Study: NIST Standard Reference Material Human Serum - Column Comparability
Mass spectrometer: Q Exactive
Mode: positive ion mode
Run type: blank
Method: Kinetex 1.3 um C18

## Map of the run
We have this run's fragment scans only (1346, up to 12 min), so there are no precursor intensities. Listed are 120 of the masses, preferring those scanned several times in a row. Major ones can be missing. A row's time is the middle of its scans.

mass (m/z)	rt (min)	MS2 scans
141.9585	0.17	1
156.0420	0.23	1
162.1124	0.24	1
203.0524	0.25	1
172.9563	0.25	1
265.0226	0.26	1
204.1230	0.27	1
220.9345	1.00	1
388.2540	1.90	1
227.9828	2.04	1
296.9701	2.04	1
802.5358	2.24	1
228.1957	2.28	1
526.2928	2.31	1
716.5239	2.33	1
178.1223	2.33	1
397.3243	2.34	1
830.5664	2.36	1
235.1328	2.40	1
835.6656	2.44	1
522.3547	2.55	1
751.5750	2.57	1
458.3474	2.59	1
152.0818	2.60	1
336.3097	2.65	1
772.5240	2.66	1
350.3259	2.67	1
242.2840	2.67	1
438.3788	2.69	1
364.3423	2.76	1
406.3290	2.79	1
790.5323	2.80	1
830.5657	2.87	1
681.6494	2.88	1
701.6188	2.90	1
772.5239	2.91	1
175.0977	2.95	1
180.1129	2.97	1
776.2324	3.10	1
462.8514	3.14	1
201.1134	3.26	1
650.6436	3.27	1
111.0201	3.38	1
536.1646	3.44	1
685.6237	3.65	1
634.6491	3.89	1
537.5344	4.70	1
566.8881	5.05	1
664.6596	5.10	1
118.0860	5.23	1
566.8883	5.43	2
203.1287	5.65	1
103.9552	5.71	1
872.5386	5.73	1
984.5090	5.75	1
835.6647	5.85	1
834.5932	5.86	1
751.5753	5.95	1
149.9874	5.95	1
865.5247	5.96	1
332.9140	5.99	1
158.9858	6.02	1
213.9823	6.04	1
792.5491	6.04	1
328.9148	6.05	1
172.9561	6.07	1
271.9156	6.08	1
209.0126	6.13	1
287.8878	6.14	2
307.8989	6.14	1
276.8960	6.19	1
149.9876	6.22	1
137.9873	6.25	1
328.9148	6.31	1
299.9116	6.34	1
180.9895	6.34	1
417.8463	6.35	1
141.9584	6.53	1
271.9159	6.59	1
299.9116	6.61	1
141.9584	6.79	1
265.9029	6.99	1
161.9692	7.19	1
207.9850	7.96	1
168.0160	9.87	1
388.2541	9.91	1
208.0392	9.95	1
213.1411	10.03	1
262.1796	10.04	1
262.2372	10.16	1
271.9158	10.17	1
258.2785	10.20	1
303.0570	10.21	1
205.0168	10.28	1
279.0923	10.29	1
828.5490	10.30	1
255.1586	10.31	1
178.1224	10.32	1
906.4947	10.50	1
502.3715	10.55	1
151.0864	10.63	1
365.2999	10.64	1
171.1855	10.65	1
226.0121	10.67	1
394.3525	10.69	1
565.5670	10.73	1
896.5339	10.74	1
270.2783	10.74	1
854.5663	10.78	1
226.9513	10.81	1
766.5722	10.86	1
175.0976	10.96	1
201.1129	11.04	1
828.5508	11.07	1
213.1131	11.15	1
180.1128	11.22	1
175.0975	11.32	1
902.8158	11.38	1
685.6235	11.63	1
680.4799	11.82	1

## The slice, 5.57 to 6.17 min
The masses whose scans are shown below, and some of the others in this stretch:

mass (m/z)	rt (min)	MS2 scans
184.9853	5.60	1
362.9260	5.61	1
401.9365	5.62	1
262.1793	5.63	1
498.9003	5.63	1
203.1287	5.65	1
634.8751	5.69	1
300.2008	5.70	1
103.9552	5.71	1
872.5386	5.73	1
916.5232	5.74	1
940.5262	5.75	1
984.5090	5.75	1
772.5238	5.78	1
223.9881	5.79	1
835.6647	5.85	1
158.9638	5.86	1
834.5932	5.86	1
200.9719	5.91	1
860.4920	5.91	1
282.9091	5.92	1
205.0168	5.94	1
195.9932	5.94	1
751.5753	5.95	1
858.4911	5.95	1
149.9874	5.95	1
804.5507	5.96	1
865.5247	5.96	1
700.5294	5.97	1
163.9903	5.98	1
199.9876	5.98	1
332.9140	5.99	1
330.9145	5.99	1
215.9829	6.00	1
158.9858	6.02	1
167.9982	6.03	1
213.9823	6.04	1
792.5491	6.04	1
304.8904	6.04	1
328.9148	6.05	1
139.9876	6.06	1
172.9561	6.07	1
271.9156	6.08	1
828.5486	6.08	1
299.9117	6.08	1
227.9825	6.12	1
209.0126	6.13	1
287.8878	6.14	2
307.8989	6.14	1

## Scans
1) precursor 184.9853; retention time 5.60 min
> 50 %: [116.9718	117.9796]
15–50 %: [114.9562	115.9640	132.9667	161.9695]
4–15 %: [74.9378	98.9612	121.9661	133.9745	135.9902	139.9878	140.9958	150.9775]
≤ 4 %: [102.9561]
Likely inorganic or metal-containing ion.

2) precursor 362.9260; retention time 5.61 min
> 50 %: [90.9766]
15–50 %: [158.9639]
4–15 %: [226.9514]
Likely salt cluster ion.

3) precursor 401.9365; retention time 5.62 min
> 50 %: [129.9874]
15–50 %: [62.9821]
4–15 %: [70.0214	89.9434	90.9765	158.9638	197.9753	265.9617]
Likely inorganic or metal-containing ion.

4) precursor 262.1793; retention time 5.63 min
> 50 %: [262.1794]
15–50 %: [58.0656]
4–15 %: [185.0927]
The ion is C16H24NO2+. This scan alone may not settle the call.
Peak assignments: 58.0656: C3H8N+ | 262.1794: C16H24NO2+ (precursor)

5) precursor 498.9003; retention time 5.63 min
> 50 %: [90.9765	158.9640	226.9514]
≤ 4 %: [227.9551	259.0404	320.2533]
Likely salt cluster ion.

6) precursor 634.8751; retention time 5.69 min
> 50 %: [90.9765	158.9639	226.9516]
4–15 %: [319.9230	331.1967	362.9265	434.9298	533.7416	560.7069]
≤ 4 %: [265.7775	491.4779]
Likely salt cluster ion.

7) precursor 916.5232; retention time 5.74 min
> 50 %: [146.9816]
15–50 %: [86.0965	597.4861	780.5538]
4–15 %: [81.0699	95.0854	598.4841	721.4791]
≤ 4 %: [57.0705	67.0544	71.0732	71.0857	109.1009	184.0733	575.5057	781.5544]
No confident formula. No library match.

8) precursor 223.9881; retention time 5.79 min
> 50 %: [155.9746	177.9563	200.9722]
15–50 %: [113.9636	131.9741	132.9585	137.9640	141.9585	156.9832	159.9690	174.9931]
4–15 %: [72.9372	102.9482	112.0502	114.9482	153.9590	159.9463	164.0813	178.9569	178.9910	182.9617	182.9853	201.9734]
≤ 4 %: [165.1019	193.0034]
Likely inorganic or metal-containing ion.

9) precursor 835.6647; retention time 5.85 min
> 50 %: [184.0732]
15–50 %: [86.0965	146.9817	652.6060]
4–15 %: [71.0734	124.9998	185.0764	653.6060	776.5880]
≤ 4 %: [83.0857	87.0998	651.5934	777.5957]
The ion is C47H93N2NaO6P+. Likely class: Sphingolipids.
Peak assignments: 86.0965: C5H12N+ | 146.9817: C2H5NaO4P+

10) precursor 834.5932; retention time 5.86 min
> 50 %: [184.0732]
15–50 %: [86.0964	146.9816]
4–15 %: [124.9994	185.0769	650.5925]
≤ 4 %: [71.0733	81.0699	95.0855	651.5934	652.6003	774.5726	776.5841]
[M+H]+ of PC 40:6, C48H84NO8P.
Peak assignments: 86.0964: C5H12N+ | 124.9994: C2H6O4P+ | 184.0732: C5H15NO4P+

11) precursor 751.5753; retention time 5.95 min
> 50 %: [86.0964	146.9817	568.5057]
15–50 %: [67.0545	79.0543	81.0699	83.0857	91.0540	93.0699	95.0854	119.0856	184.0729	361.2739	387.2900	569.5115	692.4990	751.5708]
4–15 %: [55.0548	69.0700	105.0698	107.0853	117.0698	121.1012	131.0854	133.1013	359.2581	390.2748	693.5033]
Ion C41H81N2NaO6P+, likely [M+Na]+ of C41H81N2O6P; structure open.
Peak assignments: 55.0548: C4H7+ | 67.0545: C5H7+ | 69.0700: C5H9+ | 79.0543: C6H7+ | 81.0699: C6H9+ | 83.0857: C6H11+ | 86.0964: C5H12N+ | 91.0540: C7H7+ | 93.0699: C7H9+ | 95.0854: C7H11+ | 105.0698: C8H9+ | 107.0853: C8H11+ | 117.0698: C9H9+ | 119.0856: C9H11+ | 121.1012: C9H13+ | 131.0854: C10H11+ | 133.1013: C10H13+ | 146.9817: C2H5NaO4P+ | 692.4990: C38H72NNaO6P+ loss of C3H9N | 751.5708: C41H81N2NaO6P+ (precursor)

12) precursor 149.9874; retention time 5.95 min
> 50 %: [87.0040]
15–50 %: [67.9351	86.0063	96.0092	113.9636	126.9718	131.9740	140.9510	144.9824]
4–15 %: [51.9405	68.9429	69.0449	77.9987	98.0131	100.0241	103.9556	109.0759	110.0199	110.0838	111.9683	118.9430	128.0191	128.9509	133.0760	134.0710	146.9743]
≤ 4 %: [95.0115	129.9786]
Likely inorganic or metal-containing ion. This scan alone may not settle the call.

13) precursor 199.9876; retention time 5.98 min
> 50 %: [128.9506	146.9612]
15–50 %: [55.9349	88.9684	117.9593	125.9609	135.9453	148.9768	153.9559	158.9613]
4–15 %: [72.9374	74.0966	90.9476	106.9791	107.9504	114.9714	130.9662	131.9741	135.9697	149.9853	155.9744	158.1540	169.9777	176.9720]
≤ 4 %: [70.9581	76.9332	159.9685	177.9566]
Likely inorganic or metal-containing ion.

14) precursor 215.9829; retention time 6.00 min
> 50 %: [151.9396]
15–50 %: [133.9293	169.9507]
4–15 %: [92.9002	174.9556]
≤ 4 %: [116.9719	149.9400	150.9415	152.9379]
Likely inorganic or metal-containing ion.

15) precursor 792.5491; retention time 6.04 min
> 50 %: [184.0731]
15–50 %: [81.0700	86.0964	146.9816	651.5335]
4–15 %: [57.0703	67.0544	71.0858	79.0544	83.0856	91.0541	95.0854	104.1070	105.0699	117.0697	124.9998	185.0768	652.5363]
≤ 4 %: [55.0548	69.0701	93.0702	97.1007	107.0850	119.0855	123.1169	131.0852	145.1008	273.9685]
Tentative composition C45H79NO8P+. Likely class: Glycerophospholipids.
Peak assignments: 57.0703: C4H9+ | 67.0544: C5H7+ | 71.0858: C5H11+ | 79.0544: C6H7+ | 81.0700: C6H9+ | 83.0856: C6H11+ | 86.0964: C5H12N+ | 91.0541: C7H7+ | 95.0854: C7H11+ | 104.1070: C5H14NO+ | 105.0699: C8H9+ | 117.0697: C9H9+ | 124.9998: C2H6O4P+ | 184.0731: C5H15NO4P+ | 651.5335: C43H71O4+ loss of C2H8NO4P

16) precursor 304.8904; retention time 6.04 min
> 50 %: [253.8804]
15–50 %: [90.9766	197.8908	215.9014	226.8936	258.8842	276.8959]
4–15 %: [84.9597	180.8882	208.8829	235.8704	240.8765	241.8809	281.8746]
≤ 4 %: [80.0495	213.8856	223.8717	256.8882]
Likely inorganic or metal-containing ion.

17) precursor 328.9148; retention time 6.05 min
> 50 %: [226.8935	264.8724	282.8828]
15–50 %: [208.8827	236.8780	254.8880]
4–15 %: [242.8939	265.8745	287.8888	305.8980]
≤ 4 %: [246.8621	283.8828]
Likely inorganic or metal-containing ion.

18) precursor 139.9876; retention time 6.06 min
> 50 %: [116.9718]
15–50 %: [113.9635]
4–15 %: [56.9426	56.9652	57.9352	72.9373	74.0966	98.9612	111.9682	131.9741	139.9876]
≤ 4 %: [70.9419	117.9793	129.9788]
Likely inorganic or metal-containing ion.

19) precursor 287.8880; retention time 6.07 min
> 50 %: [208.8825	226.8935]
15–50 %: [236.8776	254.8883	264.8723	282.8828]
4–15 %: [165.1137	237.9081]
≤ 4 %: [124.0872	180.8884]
Likely inorganic or metal-containing ion.

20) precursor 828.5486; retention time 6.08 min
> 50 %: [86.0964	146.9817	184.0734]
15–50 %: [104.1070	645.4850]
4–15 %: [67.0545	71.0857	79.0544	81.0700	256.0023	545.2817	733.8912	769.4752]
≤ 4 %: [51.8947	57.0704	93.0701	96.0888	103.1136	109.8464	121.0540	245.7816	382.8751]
Tentative composition C46H80NNaO8P+. Likely class: Glycerophospholipids.
Peak assignments: 67.0545: C5H7+ | 71.0857: C5H11+ | 79.0544: C6H7+ | 81.0700: C6H9+ | 86.0964: C5H12N+ | 104.1070: C5H14NO+ | 146.9817: C2H5NaO4P+ | 769.4752: C43H71NaO8P+ loss of C3H9N

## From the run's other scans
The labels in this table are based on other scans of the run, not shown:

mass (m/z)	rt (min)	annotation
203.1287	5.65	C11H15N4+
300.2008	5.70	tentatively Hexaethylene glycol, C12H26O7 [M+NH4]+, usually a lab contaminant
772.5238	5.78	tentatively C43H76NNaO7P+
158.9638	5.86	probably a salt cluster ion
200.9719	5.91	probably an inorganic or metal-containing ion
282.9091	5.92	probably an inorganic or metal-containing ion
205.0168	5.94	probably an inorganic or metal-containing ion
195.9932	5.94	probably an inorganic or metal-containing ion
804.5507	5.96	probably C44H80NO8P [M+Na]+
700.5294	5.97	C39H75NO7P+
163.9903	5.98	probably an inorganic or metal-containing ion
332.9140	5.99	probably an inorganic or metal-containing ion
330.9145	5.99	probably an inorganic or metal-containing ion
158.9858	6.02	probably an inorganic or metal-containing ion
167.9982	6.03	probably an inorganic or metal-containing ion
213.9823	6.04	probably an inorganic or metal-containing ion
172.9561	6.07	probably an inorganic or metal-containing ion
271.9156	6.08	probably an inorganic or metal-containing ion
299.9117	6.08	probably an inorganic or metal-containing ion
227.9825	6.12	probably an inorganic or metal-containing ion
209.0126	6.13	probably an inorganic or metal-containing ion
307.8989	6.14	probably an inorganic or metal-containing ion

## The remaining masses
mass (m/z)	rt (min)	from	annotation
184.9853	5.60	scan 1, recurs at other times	probably an inorganic or metal-containing ion (perhaps background, or a peak's tail)
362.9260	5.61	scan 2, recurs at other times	probably a salt cluster ion (perhaps background, or a peak's tail)
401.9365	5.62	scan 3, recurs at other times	probably an inorganic or metal-containing ion (perhaps background, or a peak's tail)
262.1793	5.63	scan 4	probably C16H24NO2+
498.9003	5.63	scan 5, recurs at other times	probably a salt cluster ion (perhaps background, or a peak's tail)
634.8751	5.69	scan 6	probably a salt cluster ion
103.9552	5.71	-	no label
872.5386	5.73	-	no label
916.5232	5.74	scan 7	no label
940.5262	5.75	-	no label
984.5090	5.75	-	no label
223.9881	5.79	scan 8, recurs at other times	probably an inorganic or metal-containing ion (perhaps background, or a peak's tail)
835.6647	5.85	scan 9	C47H93N2NaO6P+
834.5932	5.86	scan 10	PC 40:6, C48H84NO8P [M+H]+
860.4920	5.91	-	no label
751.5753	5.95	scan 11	probably C41H81N2O6P [M+Na]+
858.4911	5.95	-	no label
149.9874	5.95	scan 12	probably an inorganic or metal-containing ion
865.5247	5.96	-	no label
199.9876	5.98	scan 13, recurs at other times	probably an inorganic or metal-containing ion (perhaps background, or a peak's tail)
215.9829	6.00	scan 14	probably an inorganic or metal-containing ion
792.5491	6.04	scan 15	tentatively C45H79NO8P+
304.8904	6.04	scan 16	probably an inorganic or metal-containing ion
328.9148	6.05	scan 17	probably an inorganic or metal-containing ion
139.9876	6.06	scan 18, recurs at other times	probably an inorganic or metal-containing ion (perhaps background, or a peak's tail)
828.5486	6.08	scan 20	tentatively C46H80NNaO8P+
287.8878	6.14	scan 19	probably an inorganic or metal-containing ion